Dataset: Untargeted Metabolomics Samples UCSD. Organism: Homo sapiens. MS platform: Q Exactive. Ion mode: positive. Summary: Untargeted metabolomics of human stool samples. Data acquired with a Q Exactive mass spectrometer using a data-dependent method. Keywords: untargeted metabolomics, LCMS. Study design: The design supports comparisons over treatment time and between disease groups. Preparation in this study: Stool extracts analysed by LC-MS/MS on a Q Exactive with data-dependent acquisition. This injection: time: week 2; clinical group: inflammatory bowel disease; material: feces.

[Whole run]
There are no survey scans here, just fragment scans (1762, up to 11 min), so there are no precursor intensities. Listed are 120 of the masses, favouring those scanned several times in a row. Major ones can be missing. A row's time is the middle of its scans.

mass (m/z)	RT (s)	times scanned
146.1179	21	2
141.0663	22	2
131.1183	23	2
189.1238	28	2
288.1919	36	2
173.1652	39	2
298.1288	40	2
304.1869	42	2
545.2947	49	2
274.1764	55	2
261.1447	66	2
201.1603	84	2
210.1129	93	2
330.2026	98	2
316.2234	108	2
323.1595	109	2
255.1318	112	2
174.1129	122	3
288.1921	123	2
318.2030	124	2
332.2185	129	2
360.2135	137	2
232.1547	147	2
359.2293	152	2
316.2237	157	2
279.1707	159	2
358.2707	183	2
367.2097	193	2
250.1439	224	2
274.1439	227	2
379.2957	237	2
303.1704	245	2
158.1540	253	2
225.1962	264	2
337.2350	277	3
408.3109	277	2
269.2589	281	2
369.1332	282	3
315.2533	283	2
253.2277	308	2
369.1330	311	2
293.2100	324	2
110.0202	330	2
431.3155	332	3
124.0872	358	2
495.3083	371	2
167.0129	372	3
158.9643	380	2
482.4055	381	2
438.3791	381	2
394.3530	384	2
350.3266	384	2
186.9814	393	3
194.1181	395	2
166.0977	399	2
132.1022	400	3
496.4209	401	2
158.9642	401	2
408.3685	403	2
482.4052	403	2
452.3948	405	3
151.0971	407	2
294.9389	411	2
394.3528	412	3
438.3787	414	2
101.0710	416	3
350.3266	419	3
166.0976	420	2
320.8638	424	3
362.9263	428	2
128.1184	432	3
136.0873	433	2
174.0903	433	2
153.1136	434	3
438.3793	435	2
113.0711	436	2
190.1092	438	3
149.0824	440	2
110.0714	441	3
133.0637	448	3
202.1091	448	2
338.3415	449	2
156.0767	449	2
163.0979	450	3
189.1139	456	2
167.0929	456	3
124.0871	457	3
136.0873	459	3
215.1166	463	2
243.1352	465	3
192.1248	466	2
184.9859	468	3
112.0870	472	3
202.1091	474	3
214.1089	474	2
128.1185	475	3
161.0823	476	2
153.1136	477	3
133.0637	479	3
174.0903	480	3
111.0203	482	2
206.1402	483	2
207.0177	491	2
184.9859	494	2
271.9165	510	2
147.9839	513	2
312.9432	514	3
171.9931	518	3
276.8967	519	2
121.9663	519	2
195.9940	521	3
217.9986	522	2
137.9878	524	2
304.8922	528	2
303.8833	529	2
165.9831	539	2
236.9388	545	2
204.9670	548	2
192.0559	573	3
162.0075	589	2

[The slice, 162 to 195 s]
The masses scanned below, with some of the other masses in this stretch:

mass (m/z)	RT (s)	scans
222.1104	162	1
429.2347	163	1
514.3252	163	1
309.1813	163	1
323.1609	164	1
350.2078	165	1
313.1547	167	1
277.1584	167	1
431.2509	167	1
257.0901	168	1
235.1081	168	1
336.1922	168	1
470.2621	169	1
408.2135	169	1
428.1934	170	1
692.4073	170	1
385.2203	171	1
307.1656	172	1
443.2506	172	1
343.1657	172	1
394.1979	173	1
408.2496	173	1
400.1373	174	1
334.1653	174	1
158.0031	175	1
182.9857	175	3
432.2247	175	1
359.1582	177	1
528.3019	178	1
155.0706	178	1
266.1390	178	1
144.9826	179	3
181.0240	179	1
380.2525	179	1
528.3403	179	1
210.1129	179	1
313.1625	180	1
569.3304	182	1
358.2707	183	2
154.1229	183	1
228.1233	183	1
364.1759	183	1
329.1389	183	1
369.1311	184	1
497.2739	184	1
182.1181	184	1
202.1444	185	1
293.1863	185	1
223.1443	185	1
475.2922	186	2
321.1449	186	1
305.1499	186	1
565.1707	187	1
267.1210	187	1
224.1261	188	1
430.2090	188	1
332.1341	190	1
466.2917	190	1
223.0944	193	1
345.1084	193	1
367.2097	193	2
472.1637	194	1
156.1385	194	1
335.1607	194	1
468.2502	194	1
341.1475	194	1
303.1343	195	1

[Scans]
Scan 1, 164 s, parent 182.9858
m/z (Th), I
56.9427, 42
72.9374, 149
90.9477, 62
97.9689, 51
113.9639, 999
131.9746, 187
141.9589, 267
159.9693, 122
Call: Reads as inorganic or metal-containing ion.

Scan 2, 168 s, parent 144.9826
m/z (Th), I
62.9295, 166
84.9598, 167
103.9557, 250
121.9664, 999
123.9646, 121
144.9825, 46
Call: Reads as inorganic or metal-containing ion.

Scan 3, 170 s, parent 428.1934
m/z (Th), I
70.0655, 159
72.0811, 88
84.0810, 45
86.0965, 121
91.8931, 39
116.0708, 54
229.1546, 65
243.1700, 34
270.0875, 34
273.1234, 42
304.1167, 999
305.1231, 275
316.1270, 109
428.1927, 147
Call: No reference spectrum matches. Formula: undetermined. Fragments with one fitting formula: 116.0708 C5H10NO2+, 86.0965 C5H12N+, 72.0811 C4H10N+, 70.0655 C4H8N+. Often a marker: 70.0655 (proline immonium); isomers are possible.

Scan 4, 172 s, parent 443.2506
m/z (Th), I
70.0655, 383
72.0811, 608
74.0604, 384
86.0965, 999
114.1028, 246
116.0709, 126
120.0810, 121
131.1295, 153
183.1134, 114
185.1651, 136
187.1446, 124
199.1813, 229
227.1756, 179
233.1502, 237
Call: Ion formula probably C20H35N4O7+.
Peaks:
m/z 70.0655 C4H8N+
m/z 72.0811 C4H10N+
m/z 74.0604 C3H8NO+
m/z 86.0965 C5H12N+
m/z 114.1028 C5H12N3+
m/z 116.0709 C5H10NO2+
m/z 120.0810 C8H10N+
m/z 131.1295 C5H15N4+
m/z 183.1134 C9H15N2O2+
m/z 185.1651 C10H21N2O+
m/z 187.1446 C9H19N2O2+
m/z 199.1813 C11H23N2O+
m/z 227.1756 C12H23N2O2+
m/z 233.1502 C10H21N2O4+

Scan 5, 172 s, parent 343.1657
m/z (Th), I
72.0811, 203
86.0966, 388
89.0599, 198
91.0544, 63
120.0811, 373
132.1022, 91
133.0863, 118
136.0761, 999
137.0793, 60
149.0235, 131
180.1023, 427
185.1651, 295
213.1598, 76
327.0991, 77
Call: Ion formula probably C19H23N2O4+.
Peaks:
m/z 72.0811 C4H10N+
m/z 86.0966 C5H12N+
m/z 91.0544 C7H7+
m/z 120.0811 C8H10N+
m/z 132.1022 C6H14NO2+
m/z 136.0761 C8H10NO+
m/z 149.0235 C8H5O3+ loss of C11H18N2O
m/z 180.1023 C10H14NO2+ loss of C9H9NO2

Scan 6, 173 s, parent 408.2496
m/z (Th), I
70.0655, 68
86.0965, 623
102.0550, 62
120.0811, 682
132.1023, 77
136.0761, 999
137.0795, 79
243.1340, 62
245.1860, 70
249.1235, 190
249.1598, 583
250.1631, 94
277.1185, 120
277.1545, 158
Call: Tentatively Tyr-Leu-Ile, CCC(C)C(NC(=O)C(CC(C)C)NC(=O)C(N)Cc1ccc(O)cc1)C(=O)O or a related isomer (C21H33N3O5, [M+H]+).
Peaks:
m/z 70.0655 C4H8N+
m/z 86.0965 C5H12N+
m/z 102.0550 C4H8NO2+
m/z 120.0811 C8H10N+
m/z 132.1023 C6H14NO2+
m/z 136.0761 C8H10NO+
m/z 243.1340 C11H19N2O4+ loss of C10H15NO
m/z 245.1860 C12H25N2O3+ loss of C9H9NO2
m/z 249.1235 C13H17N2O3+ loss of C8H17NO2
m/z 249.1598 C14H21N2O2+ loss of C7H13NO3
m/z 277.1185 C14H17N2O4+ loss of C7H17NO
m/z 277.1545 C15H21N2O3+ loss of C6H13NO2

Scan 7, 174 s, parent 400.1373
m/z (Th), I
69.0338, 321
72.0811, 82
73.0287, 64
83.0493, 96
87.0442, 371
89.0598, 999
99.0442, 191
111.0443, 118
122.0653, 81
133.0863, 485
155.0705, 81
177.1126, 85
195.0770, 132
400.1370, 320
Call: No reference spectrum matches. Candidate ion formulas, none certain: C14H27NO10P+, score 0.72. Assuming C14H27NO10P+: assigned ions: 177.1126 C8H17O4+, 155.0705 C8H11O3+, 133.0863 C6H13O3+, 111.0443 C6H7O2+, 99.0442 C5H7O2+, 89.0598 C4H9O2+, 87.0442 C4H7O2+, 83.0493 C5H7O+, 73.0287 C3H5O2+, 72.0811 C4H10N+, 69.0338 C4H5O+.

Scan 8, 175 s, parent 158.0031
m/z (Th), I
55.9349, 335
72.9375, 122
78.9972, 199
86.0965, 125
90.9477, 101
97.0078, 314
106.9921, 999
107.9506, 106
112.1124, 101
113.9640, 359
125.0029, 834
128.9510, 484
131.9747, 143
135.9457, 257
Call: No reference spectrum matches. Formula: undetermined.

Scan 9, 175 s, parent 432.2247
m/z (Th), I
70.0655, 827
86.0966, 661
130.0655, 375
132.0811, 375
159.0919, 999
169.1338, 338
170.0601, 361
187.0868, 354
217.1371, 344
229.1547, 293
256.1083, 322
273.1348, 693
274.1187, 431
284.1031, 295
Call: Tentatively CCC(C)C(NC(=O)C(CC(N)=O)NC(=O)C(N)Cc1c[nH]c2ccccc12)C(=O)O or a related isomer (C21H29N5O5, [M+H]+). Likely class: Polypeptides.
Peaks:
m/z 70.0655 C4H8N+
m/z 86.0966 C5H12N+
m/z 130.0655 C9H8N+
m/z 132.0811 C9H10N+
m/z 159.0919 C10H11N2+
m/z 169.1338 C9H17N2O+
m/z 170.0601 C11H8NO+
m/z 187.0868 C11H11N2O+
m/z 229.1547 C11H21N2O3+
m/z 256.1083 C14H14N3O2+ loss of C7H16N2O3
m/z 273.1348 C14H17N4O2+ loss of C7H13NO3
m/z 274.1187 C14H16N3O3+ loss of C7H14N2O2
m/z 284.1031 C15H14N3O3+ loss of C6H16N2O2

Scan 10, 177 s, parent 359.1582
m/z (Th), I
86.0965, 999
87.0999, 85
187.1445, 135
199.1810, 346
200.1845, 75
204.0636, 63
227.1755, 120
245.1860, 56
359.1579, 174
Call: C17H24N2NaO5+; most likely C17H24N2O5 as [M+Na]+. No structure assigned.
Peaks:
m/z 86.0965 C5H12N+
m/z 187.1445 C9H19N2O2+ loss of C8H5NaO3
m/z 204.0636 C9H11NNaO3+ loss of C8H13NO2
m/z 359.1579 precursor

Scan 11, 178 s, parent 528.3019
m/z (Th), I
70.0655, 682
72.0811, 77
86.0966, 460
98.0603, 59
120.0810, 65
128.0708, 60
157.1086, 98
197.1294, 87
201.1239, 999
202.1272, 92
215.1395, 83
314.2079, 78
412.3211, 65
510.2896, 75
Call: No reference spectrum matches. Formula: undetermined. Fragments with one fitting formula: 157.1086 C6H13N4O+, 128.0708 C6H10NO2+, 120.0810 C8H10N+, 98.0603 C5H8NO+, 86.0966 C5H12N+, 72.0811 C4H10N+, 70.0655 C4H8N+. Often a marker: 86.0966 (leucine or isoleucine immonium), 70.0655 (proline immonium); isomers are possible.

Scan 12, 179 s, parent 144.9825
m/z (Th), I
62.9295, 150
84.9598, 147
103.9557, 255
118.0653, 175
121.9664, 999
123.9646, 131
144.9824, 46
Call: Reads as inorganic or metal-containing ion.

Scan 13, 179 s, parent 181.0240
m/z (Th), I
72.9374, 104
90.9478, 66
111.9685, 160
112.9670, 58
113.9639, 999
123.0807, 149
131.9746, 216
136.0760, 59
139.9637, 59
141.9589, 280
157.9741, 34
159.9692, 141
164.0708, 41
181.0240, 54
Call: Reads as inorganic or metal-containing ion.

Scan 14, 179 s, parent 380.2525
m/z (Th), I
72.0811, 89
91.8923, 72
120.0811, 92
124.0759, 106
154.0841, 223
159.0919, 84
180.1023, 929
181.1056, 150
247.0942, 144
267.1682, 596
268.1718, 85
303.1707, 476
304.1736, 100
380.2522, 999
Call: C18H35N3NaO4+; most likely C18H35N3O4 as [M+Na]+. No structure assigned. This scan alone may not settle the call.
Peaks:
m/z 72.0811 C4H10N+
m/z 120.0811 C8H10N+
m/z 124.0759 C7H10NO+
m/z 154.0841 C6H13NNaO2+
m/z 159.0919 C10H11N2+
m/z 180.1023 C10H14NO2+
m/z 267.1682 C12H24N2NaO3+ loss of C6H11NO
m/z 380.2522 precursor

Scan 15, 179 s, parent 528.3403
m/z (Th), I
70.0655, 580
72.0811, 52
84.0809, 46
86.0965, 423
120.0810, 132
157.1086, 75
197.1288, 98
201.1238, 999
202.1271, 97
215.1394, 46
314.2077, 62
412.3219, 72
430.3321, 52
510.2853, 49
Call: Ion formula probably C25H46N5O7+.
Peaks:
m/z 70.0655 C4H8N+
m/z 72.0811 C4H10N+
m/z 84.0809 C5H10N+
m/z 86.0965 C5H12N+
m/z 120.0810 C8H10N+
m/z 157.1086 C6H13N4O+
m/z 197.1288 C10H17N2O2+
m/z 201.1238 C9H17N2O3+
m/z 215.1394 C10H19N2O3+
m/z 314.2077 C15H28N3O4+

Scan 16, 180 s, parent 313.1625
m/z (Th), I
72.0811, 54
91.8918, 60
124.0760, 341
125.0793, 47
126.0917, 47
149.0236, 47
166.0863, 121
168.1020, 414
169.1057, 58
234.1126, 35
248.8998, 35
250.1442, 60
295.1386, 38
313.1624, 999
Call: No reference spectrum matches. Formula: undetermined. Fragments with one fitting formula: 126.0917 C7H12NO+, 124.0760 C7H10NO+, 72.0811 C4H10N+.

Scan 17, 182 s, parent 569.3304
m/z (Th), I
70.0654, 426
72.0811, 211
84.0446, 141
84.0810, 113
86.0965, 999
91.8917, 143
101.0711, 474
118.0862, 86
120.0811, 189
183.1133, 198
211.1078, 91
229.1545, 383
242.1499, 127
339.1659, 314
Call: C26H45N6O8+; most likely C26H44N6O8 as [M+H]+. No structure assigned.
Peaks:
m/z 70.0654 C4H8N+
m/z 72.0811 C4H10N+
m/z 84.0446 C4H6NO+
m/z 84.0810 C5H10N+
m/z 86.0965 C5H12N+
m/z 101.0711 C4H9N2O+
m/z 118.0862 C5H12NO2+
m/z 120.0811 C8H10N+
m/z 183.1133 C9H15N2O2+
m/z 211.1078 C10H15N2O3+
m/z 229.1545 C11H21N2O3+
m/z 242.1499 C11H20N3O3+
m/z 339.1659 C15H23N4O5+
Ranked candidates for C26H44N6O8 [M+H]+:
CCC(C)C(NC(=O)C(CCC(N)=O)NC(=O)C(NC(=O)C1CCC(=O)N1)C(C)C)C(=O)NC(C(=O)O)C(C)C (in silico): 6%
CC(C)CC(NC(=O)C(CCC(N)=O)NC(=O)C(NC(=O)C1CCC(=O)N1)C(C)C)C(=O)NC(C(=O)O)C(C)C (in silico): 5%
something else: 89%

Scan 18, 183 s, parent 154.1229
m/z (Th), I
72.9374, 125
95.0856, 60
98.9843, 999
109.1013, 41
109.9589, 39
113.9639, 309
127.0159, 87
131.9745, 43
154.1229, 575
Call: Ion formula probably C9H16NO+. Much of the strong signal is not assigned to this ion.

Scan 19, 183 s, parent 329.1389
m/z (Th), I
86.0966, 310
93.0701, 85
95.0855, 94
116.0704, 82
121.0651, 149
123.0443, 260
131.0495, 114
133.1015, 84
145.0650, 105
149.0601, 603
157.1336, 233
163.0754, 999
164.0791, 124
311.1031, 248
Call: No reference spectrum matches. Formula: undetermined. Fragments with one fitting formula: 157.1336 C8H17N2O+, 133.1015 C10H13+, 123.0443 C7H7O2+, 121.0651 C8H9O+, 116.0704 C5H10NO2+, 95.0855 C7H11+, 93.0701 C7H9+, 86.0966 C5H12N+.

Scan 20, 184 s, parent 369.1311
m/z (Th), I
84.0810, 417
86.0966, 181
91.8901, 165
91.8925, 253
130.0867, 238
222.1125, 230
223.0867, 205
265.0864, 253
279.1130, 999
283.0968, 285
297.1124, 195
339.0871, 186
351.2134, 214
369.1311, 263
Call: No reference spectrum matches. Formula: undetermined. Fragments with one fitting formula: 130.0867 C6H12NO2+, 86.0966 C5H12N+, 84.0810 C5H10N+. Often a marker: 86.0966 (leucine or isoleucine immonium), 84.0810 (lysine or pipecolate immonium); isomers are possible.

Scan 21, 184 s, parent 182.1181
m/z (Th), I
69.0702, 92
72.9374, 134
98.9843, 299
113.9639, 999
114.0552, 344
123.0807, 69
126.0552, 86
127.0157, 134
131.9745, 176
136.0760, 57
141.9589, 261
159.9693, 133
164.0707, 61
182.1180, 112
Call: Ion formula C10H16NO2+; adduct and structure open. Possibly formed in the source. Much of the strong signal is not assigned to this ion.

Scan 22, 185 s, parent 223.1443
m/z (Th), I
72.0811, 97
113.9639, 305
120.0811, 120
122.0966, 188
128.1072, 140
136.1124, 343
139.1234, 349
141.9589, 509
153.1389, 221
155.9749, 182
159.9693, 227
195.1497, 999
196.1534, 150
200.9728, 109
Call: Ion formula probably C12H19N2O2+.
Peaks:
m/z 72.0811 C4H10N+ loss of C8H9NO2
m/z 120.0811 C8H10N+ loss of C4H9NO2
m/z 122.0966 C8H12N+ loss of C4H7NO2
m/z 128.1072 C7H14NO+ loss of C5H5NO
m/z 136.1124 C9H14N+ loss of C3H5NO2
m/z 139.1234 C8H15N2+ loss of C4H4O2
m/z 153.1389 C9H17N2+ loss of C3H2O2
m/z 195.1497 C11H19N2O+ loss of CO

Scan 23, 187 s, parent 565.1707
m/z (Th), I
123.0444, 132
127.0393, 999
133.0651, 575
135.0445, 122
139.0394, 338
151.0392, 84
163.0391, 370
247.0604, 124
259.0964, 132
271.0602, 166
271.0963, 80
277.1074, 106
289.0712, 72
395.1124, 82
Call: C30H29O11+; most likely C30H28O11 as [M+H]+. No structure assigned.
Peaks:
m/z 123.0444 C7H7O2+
m/z 127.0393 C6H7O3+
m/z 133.0651 C9H9O+
m/z 135.0445 C8H7O2+
m/z 139.0394 C7H7O3+
m/z 151.0392 C8H7O3+
m/z 163.0391 C9H7O3+
m/z 247.0604 C13H11O5+
m/z 259.0964 C15H15O4+
m/z 271.0602 C15H11O5+
m/z 271.0963 C16H15O4+
m/z 277.1074 C15H17O5+
m/z 289.0712 C15H13O6+
m/z 395.1124 C22H19O7+ loss of C8H10O4

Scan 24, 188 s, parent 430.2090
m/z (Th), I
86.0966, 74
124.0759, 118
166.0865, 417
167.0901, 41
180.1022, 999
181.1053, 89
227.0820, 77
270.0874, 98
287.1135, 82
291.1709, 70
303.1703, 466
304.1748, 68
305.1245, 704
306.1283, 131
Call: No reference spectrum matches. Formula: undetermined. Fragments with one fitting formula: 124.0759 C7H10NO+, 86.0966 C5H12N+.

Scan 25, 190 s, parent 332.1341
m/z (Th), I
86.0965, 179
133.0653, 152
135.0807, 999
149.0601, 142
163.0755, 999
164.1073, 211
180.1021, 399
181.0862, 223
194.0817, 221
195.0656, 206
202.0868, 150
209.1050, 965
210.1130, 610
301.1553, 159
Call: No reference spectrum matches. Candidate ion formulas, none certain: C14H22NO8+, score 0.85. Assuming C14H22NO8+: peaks explained: 210.1130 C11H16NO3+, 202.0868 C12H12NO2+, 195.0656 C10H11O4+, 194.0817 C10H12NO3+, 181.0862 C10H13O3+, 180.1021 C10H14NO2+, 164.1073 C10H14NO+, 163.0755 C10H11O2+, 149.0601 C9H9O2+, 135.0807 C9H11O+, 133.0653 C9H9O+.

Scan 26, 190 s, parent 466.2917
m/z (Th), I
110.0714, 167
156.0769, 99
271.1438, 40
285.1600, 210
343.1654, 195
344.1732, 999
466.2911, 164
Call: Ion formula probably C24H40N3O6+. This scan alone may not settle the call. Much of the strong signal is not assigned to this ion.

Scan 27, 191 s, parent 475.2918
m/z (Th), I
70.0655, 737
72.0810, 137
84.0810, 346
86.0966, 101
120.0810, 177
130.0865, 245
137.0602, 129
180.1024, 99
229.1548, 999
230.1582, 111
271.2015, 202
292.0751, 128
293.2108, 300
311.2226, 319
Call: C25H39N4O5+; most likely C25H38N4O5 as [M+H]+. No structure assigned.
Peaks:
m/z 70.0655 C4H8N+
m/z 72.0810 C4H10N+
m/z 84.0810 C5H10N+
m/z 86.0966 C5H12N+
m/z 120.0810 C8H10N+
m/z 130.0865 C6H12NO2+
m/z 137.0602 C8H9O2+
m/z 180.1024 C10H14NO2+
m/z 229.1548 C11H21N2O3+
m/z 271.2015 C14H27N2O3+
m/z 293.2108 C18H29O3+ loss of C7H10N4O2
Ranked candidates for C25H38N4O5 [M+H]+:
CCC(C)C(NC(=O)C1CCCN1C(=O)C(Cc1ccccc1)NC(=O)C(N)C(C)C)C(=O)O (in silico): 6%
CCC(C)C(NC(=O)C1CCCN1C(=O)C(N)Cc1ccccc1)C(=O)NC(C(=O)O)C(C)C: 4%
CCC(C)C(NC(=O)C1CCCN1C(=O)C(NC(=O)C(N)Cc1ccccc1)C(C)C)C(=O)O (in silico): 4%
something else: 86%

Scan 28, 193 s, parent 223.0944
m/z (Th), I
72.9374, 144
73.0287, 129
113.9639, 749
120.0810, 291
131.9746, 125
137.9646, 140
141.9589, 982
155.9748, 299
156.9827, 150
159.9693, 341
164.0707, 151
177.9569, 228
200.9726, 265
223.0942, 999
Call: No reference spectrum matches. Formula: undetermined. Fragments with one fitting formula: 120.0810 C8H10N+, 73.0287 C3H5O2+. Often a marker: 120.0810 (phenylalanine immonium); isomers are possible.

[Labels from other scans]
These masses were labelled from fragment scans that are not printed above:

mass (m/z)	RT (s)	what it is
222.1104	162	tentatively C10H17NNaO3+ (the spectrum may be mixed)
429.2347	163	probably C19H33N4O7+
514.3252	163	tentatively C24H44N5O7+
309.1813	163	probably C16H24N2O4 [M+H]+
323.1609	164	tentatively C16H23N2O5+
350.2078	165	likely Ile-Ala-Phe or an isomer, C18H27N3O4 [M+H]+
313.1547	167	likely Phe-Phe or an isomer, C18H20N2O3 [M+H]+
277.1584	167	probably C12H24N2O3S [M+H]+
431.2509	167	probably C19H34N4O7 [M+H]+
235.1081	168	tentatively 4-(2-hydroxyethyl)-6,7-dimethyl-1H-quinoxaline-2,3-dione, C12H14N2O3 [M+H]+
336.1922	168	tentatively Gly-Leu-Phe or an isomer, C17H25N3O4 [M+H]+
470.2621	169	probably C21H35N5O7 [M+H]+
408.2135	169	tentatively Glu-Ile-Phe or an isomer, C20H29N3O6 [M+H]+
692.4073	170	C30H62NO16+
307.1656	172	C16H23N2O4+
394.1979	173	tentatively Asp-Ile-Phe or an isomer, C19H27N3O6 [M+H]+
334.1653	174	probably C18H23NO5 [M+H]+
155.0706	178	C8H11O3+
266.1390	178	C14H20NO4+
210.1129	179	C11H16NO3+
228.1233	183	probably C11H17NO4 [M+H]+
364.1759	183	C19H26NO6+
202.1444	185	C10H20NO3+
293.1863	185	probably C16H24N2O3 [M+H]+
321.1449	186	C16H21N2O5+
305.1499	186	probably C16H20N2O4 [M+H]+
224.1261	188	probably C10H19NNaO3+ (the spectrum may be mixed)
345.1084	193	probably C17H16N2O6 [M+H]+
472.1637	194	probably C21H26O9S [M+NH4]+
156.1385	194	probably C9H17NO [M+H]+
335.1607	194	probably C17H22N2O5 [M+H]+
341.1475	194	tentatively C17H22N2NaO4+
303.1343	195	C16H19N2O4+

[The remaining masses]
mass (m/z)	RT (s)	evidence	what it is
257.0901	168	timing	probably [M+Na]+ of the molecule that gives 235.1081 (C12H14N2O3)
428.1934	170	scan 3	no label
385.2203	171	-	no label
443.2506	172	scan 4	tentatively C20H35N4O7+
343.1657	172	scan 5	tentatively C19H23N2O4+
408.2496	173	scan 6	tentatively Tyr-Leu-Ile or an isomer, C21H33N3O5 [M+H]+
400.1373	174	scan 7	no label
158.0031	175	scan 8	no label
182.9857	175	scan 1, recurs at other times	probably an inorganic or metal-containing ion (perhaps background, or a peak's tail)
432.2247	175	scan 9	tentatively CCC(C)C(NC(=O)C(CC(N)=O)NC(=O)C(N)Cc1c[nH]c2ccccc12)C(=O)O or an isomer, C21H29N5O5 [M+H]+
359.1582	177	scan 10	probably C17H24N2O5 [M+Na]+
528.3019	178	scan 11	no label
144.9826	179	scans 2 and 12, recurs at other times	probably an inorganic or metal-containing ion (perhaps background, or a peak's tail)
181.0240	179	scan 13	probably an inorganic or metal-containing ion
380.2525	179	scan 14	probably C18H35N3O4 [M+Na]+
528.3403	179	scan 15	tentatively C25H46N5O7+
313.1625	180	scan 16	no label
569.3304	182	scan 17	probably C26H44N6O8 [M+H]+
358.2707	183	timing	probably [M+H]+ of the molecule that gives 380.2525 (C18H35N3O4)
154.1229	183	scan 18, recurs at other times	tentatively C9H16NO+ (the spectrum may be mixed) (perhaps background, or a peak's tail)
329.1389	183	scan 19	no label
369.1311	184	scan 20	no label
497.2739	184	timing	probably [M+Na]+ of the molecule that gives 475.2922 (C25H38N4O5)
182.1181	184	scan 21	probably C10H16NO2+ (the spectrum may be mixed)
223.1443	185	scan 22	tentatively C12H19N2O2+
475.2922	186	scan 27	probably C25H38N4O5 [M+H]+
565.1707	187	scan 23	probably C30H28O11 [M+H]+
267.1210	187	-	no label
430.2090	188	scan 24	no label
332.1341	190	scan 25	no label
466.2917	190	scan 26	tentatively C24H40N3O6+ (the spectrum may be mixed)
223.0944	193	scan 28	no label
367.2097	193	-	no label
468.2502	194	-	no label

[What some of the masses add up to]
- At 168 s, 2 masses probably come from one molecule, tentatively 4-(2-hydroxyethyl)-6,7-dimethyl-1H-quinoxaline-2,3-dione (C12H14N2O3): 235.1081 [M+H]+ and 257.0901 [M+Na]+.
- At 179 s, 2 masses probably come from one molecule, C18H35N3O4: 380.2525 [M+Na]+ and 358.2707 [M+H]+.
- At 186 s, 2 masses probably come from one molecule, C25H38N4O5: 475.2922 [M+H]+ and 497.2739 [M+Na]+.